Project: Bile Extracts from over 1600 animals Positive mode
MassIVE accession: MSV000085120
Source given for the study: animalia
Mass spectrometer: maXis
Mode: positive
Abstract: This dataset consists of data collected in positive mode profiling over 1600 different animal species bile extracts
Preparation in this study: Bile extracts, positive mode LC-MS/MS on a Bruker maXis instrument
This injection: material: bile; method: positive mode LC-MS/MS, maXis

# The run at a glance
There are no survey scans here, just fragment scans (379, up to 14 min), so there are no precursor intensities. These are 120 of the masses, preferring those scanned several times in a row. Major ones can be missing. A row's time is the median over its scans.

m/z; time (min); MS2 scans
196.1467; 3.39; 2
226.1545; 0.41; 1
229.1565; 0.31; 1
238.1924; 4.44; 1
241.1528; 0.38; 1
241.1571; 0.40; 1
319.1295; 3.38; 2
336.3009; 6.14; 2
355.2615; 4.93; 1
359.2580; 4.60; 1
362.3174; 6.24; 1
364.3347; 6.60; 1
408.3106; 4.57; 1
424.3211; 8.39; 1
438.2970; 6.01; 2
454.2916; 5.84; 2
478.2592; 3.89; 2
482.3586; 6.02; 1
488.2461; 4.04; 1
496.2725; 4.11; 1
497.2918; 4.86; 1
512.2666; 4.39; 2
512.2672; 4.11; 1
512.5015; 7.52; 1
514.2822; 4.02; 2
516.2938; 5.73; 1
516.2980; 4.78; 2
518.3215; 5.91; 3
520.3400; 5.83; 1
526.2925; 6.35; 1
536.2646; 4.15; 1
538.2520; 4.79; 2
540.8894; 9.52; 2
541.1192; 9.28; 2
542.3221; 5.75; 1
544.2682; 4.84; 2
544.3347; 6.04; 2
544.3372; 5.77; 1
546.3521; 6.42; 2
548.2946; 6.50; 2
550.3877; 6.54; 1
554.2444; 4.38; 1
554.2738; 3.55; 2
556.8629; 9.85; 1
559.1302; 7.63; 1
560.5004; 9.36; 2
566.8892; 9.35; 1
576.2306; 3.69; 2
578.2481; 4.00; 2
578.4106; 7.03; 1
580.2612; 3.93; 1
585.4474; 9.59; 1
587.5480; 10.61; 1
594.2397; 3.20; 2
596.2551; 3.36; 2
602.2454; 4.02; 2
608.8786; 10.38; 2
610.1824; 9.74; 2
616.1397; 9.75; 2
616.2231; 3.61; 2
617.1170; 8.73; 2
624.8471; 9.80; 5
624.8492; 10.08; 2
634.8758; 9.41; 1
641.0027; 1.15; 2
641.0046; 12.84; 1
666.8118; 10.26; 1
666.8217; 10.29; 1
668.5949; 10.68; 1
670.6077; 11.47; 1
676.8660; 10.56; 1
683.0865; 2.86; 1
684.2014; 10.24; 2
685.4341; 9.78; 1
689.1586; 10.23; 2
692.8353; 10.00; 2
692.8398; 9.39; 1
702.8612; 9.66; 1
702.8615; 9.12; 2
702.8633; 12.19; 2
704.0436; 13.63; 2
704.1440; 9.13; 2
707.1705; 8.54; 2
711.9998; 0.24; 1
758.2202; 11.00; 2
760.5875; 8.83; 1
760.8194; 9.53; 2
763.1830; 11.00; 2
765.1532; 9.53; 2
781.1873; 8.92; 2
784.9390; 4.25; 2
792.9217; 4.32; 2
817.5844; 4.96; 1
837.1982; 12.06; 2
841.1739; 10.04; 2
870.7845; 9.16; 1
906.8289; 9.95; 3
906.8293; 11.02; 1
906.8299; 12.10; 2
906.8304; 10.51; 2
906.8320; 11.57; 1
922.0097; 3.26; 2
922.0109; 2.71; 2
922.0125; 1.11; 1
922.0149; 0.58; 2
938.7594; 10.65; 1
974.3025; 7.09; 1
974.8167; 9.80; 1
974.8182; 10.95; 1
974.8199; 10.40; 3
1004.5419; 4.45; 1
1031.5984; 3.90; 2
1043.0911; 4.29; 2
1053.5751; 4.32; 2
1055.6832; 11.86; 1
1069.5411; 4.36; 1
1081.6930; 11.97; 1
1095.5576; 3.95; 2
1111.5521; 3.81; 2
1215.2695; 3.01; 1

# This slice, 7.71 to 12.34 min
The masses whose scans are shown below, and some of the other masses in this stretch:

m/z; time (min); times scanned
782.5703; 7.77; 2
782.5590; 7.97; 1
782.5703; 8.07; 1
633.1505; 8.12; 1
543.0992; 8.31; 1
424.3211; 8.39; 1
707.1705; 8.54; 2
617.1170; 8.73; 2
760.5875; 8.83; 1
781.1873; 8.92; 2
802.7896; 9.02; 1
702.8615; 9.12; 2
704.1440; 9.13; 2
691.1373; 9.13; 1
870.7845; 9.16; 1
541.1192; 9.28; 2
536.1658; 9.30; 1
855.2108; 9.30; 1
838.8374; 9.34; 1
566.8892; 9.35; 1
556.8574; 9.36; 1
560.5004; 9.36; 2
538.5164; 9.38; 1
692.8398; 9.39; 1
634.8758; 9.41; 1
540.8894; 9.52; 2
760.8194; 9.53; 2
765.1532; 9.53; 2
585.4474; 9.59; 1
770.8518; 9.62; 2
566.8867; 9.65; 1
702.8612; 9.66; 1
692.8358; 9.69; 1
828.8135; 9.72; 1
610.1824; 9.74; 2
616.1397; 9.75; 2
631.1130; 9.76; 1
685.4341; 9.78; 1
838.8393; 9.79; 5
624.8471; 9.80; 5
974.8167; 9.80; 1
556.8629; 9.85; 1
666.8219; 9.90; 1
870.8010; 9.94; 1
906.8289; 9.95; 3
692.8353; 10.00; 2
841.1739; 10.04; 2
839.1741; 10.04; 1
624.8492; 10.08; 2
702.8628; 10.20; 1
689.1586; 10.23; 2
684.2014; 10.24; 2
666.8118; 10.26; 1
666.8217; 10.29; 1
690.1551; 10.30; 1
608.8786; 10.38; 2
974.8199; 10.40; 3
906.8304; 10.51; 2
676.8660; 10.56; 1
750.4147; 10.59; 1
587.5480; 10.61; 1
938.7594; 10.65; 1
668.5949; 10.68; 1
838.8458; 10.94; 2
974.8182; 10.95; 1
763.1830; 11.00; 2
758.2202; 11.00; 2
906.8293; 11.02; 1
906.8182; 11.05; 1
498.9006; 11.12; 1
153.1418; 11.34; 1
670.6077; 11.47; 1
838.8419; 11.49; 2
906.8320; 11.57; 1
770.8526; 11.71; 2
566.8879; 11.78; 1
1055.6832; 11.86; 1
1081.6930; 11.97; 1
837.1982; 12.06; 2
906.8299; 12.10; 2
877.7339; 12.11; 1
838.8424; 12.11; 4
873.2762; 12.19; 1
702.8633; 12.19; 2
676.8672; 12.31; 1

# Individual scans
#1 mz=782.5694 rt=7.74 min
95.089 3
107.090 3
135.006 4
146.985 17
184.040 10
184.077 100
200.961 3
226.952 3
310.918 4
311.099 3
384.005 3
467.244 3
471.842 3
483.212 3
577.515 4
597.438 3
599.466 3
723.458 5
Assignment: Probably PC 36:4, C44H80NO8P, as [M+H]+.
Assigned peaks:
  m/z 146.985 C4H4O4P+
  m/z 184.040 C11H6NO2+
  m/z 184.077 C12H10NO+

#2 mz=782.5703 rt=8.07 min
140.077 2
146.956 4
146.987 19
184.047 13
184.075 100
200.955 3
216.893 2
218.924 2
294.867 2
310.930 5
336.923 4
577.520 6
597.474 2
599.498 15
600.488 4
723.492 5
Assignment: Probably PC 36:4, C44H80NO8P, as [M+H]+.
Assigned peaks:
  m/z 184.075 C12H10NO+
  m/z 577.520 C37H69O4+
  m/z 723.492 C41H72O8P+

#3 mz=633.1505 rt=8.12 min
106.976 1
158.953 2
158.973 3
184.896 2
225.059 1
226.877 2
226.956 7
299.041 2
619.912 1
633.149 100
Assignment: Reads as siloxane background ion. A better scan would help confirm this.

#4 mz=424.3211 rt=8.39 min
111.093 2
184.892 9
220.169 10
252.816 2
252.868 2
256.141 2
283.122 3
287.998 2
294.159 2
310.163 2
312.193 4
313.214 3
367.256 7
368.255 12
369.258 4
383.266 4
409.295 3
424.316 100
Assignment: Ion formula probably C28H42NO2+. A better scan would help confirm this.

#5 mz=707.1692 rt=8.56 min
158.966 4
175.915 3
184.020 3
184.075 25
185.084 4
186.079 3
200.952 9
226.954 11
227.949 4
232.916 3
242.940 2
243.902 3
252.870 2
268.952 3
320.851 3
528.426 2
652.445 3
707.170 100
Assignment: Reads as siloxane background ion. A better scan would help confirm this.

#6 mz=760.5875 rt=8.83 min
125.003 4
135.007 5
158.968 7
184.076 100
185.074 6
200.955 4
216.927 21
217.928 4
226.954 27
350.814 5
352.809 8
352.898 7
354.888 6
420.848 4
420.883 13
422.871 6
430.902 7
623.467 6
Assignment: Probably PC 34:1, C42H82NO8P, as [M+H]+.
Assigned peaks:
  m/z 158.968 CH4O7P+
  m/z 184.076 C12H10NO+
  m/z 623.467 C33H68O8P+

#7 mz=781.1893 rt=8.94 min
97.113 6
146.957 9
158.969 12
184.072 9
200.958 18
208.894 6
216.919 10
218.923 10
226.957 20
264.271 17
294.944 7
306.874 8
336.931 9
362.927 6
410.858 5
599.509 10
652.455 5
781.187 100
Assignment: Reads as siloxane background ion. A better scan would help confirm this.

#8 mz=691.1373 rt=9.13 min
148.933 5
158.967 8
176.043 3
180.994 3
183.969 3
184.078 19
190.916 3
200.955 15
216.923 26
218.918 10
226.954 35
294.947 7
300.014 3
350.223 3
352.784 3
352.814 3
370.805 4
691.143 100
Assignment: Reads as inorganic or metal-containing ion. A better scan would help confirm this.

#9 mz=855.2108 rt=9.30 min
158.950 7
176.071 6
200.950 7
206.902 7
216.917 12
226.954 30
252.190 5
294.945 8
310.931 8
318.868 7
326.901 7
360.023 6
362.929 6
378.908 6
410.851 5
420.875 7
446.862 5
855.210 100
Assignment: Ion formula probably C42H40NaO18+. A better scan would help confirm this.

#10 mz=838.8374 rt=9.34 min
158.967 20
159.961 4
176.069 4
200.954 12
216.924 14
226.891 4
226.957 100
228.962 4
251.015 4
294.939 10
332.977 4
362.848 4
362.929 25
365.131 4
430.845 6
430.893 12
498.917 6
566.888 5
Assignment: Reads as salt cluster ion. A better scan would help confirm this.

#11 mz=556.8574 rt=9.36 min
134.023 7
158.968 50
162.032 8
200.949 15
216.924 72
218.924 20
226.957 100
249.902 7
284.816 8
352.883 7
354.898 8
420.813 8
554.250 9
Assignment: Reads as inorganic or metal-containing ion.

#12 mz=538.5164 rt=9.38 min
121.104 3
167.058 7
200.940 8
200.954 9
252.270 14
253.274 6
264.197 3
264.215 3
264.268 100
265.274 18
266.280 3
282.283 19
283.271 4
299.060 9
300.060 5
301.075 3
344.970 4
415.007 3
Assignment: Probably Cer 34:1;O2, C34H67NO3, as [M+H]+.
Assigned peaks:
  m/z 252.270 C17H34N+
  m/z 264.268 C18H34N+

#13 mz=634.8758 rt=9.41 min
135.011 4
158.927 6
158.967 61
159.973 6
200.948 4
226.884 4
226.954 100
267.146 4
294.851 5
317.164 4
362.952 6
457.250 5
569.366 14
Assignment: Reads as salt cluster ion. A better scan would help confirm this.

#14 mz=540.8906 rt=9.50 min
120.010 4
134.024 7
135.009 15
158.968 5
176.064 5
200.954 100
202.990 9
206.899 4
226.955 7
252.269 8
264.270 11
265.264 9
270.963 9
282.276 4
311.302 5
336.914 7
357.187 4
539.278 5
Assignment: Reads as inorganic or metal-containing ion. A better scan would help confirm this.

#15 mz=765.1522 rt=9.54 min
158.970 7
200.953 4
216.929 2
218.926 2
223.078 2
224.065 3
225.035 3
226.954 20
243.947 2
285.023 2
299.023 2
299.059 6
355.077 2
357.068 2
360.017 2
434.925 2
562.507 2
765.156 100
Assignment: Reads as siloxane background ion. A better scan would help confirm this.

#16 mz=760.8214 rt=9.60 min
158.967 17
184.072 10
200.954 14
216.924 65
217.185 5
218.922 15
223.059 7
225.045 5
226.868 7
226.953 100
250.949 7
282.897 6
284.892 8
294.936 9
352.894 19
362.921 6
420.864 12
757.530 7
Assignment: Likely salt cluster ion: C10H10O20ClNa12+.

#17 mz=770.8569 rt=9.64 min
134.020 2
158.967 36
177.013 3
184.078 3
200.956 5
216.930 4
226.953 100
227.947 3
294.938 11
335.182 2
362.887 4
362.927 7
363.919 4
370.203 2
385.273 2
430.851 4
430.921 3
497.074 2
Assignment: Likely salt cluster ion: C11H7O18F6Na10+.

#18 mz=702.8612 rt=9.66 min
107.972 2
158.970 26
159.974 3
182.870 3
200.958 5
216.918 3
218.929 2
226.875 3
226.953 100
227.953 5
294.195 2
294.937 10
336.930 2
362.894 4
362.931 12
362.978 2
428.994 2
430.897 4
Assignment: Reads as salt cluster ion. A better scan would help confirm this.

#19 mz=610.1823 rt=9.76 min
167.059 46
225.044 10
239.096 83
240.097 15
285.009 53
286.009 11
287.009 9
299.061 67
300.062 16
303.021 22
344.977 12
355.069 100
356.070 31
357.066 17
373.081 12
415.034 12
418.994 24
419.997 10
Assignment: Reads as siloxane background ion.

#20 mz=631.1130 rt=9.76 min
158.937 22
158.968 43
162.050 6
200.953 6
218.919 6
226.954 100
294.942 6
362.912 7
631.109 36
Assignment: Reads as inorganic or metal-containing ion.

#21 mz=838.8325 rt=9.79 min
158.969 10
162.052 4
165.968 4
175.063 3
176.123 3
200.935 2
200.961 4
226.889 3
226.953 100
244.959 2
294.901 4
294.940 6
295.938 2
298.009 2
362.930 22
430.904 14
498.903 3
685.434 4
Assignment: Reads as salt cluster ion.

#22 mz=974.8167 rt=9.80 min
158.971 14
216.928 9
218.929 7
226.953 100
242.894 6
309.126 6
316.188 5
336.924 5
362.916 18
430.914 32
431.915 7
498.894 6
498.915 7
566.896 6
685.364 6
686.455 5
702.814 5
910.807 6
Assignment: Ion formula probably C63H108NO6+. Some main peaks are unassigned, so the spectrum may be mixed.

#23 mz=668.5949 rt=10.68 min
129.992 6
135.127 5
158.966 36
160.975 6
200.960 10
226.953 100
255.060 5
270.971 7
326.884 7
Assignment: Reads as inorganic or metal-containing ion.

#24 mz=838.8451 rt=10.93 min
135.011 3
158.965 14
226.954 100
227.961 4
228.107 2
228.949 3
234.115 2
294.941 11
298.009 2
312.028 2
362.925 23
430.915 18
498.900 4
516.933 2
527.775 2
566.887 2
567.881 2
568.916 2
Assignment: Likely salt cluster ion: C12H8O20F6Na11+.

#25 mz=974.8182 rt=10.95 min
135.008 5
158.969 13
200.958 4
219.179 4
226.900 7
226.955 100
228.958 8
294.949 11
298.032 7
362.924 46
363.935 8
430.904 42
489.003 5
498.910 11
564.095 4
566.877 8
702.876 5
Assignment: Ion formula probably C63H108NO6+. A better scan would help confirm this. Some main peaks are unassigned, so the spectrum may be mixed.

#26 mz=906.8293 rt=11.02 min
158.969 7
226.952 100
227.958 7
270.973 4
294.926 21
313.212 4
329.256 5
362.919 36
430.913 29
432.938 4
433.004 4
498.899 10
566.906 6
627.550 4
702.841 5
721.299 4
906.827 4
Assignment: Reads as salt cluster ion.

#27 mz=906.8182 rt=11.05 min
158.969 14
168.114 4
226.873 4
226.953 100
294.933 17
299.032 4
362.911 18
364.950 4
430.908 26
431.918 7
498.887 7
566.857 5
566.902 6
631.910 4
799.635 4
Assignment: Likely salt cluster ion: C13H13O26Na14+. A better scan would help confirm this.

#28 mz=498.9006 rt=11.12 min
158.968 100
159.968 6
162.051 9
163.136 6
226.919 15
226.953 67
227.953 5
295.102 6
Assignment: Reads as salt cluster ion.

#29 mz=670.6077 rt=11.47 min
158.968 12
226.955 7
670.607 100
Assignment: Reads as inorganic or metal-containing ion. A better scan would help confirm this.

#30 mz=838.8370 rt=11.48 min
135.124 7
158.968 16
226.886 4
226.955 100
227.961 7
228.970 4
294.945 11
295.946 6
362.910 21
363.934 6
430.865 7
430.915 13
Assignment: Reads as salt cluster ion.

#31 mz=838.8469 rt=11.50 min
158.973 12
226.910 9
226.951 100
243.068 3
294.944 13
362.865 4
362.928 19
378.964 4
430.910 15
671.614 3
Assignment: Likely salt cluster ion: C12H8O20F6Na11+.

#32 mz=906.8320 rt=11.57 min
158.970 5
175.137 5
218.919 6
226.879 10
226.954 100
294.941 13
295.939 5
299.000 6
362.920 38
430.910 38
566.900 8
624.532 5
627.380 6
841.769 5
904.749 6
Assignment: Reads as salt cluster ion. A better scan would help confirm this.

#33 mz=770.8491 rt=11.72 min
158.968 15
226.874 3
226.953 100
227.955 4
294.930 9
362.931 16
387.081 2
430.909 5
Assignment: Reads as salt cluster ion.

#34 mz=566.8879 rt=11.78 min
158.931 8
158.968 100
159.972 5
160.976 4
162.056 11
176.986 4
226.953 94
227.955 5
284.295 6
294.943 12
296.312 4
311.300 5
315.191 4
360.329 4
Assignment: Reads as salt cluster ion.

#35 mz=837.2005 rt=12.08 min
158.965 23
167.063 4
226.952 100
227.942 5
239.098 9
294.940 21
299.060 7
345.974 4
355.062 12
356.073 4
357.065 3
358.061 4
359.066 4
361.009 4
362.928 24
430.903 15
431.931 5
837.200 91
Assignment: Reads as siloxane background ion. A better scan would help confirm this.

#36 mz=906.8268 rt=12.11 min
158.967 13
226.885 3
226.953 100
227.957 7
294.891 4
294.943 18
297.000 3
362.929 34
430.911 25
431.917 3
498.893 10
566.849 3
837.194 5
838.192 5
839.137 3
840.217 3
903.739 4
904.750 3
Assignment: Reads as salt cluster ion.

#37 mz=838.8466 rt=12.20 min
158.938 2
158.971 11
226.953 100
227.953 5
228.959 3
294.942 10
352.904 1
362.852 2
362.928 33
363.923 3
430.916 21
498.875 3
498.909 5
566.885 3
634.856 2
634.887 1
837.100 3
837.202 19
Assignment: Likely salt cluster ion: C12H8O20F6Na11+.

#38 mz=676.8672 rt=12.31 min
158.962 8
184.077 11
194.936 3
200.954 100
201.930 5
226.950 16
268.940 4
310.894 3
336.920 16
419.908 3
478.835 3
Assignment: Reads as inorganic or metal-containing ion.

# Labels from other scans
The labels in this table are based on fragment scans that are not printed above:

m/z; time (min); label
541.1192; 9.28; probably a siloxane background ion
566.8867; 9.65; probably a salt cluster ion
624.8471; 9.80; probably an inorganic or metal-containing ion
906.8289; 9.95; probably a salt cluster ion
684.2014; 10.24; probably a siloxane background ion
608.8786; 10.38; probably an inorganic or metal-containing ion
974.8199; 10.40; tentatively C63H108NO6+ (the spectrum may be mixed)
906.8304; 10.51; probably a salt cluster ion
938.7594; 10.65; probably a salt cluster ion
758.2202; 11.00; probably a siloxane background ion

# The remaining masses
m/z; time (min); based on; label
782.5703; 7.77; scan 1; likely PC 36:4, C44H80NO8P [M+H]+
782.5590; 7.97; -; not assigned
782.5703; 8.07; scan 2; likely PC 36:4, C44H80NO8P [M+H]+
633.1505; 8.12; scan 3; probably a siloxane background ion
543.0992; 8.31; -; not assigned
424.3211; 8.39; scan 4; tentatively C28H42NO2+
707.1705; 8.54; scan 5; probably a siloxane background ion
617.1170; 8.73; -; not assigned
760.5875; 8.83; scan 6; likely PC 34:1, C42H82NO8P [M+H]+
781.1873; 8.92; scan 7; probably a siloxane background ion
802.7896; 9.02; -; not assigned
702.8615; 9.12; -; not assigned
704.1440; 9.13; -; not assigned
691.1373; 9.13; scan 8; probably an inorganic or metal-containing ion
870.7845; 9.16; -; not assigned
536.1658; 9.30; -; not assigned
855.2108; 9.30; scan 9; tentatively C42H40NaO18+
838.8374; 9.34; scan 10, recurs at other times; probably a salt cluster ion (perhaps background, or a peak's tail)
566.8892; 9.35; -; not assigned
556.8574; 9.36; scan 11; probably an inorganic or metal-containing ion
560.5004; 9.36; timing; probably [M+Na]+ of the molecule that gives 538.5164 (likely Cer 34:1;O2)
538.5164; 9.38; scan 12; likely Cer 34:1;O2, C34H67NO3 [M+H]+
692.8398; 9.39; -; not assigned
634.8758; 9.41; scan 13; probably a salt cluster ion
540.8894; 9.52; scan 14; probably an inorganic or metal-containing ion
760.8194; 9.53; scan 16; probably a salt cluster ion
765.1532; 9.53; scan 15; probably a siloxane background ion
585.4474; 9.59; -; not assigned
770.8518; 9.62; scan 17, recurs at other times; probably a salt cluster ion (perhaps background, or a peak's tail)
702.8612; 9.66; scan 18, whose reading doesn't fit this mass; not assigned
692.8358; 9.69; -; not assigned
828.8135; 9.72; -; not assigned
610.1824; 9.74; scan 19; probably a siloxane background ion
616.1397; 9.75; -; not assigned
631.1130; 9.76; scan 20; probably an inorganic or metal-containing ion
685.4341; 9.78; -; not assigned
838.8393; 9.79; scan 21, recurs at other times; probably a salt cluster ion (perhaps background, or a peak's tail)
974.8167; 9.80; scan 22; tentatively C63H108NO6+ (the spectrum may be mixed)
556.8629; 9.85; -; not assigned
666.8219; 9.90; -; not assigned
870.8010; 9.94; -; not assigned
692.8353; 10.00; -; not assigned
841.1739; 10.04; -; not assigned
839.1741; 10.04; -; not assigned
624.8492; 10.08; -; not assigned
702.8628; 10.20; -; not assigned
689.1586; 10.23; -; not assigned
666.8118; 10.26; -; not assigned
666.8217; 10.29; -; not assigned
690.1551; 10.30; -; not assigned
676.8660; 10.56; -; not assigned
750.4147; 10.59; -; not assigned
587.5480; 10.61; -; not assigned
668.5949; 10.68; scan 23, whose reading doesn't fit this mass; not assigned
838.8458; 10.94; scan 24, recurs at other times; probably a salt cluster ion (perhaps background, or a peak's tail)
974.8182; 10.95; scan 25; tentatively C63H108NO6+ (the spectrum may be mixed)
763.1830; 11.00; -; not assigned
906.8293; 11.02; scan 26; probably a salt cluster ion
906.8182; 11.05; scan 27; probably a salt cluster ion
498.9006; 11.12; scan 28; probably a salt cluster ion
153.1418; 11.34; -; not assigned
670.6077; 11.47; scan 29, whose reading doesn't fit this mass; not assigned
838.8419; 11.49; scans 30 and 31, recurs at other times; probably a salt cluster ion (perhaps background, or a peak's tail)
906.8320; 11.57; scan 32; probably a salt cluster ion
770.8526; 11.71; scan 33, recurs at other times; probably a salt cluster ion (perhaps background, or a peak's tail)
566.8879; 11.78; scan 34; probably a salt cluster ion
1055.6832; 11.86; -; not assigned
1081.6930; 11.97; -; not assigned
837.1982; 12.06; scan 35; probably a siloxane background ion
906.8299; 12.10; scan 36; probably a salt cluster ion
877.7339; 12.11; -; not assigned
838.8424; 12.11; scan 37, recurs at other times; probably a salt cluster ion (perhaps background, or a peak's tail)
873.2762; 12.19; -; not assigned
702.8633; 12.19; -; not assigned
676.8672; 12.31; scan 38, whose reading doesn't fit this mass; not assigned

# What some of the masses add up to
- At 9.38 min, 2 masses probably come from one molecule, likely Cer 34:1;O2 (C34H67NO3): 538.5164 [M+H]+ and 560.5004 [M+Na]+.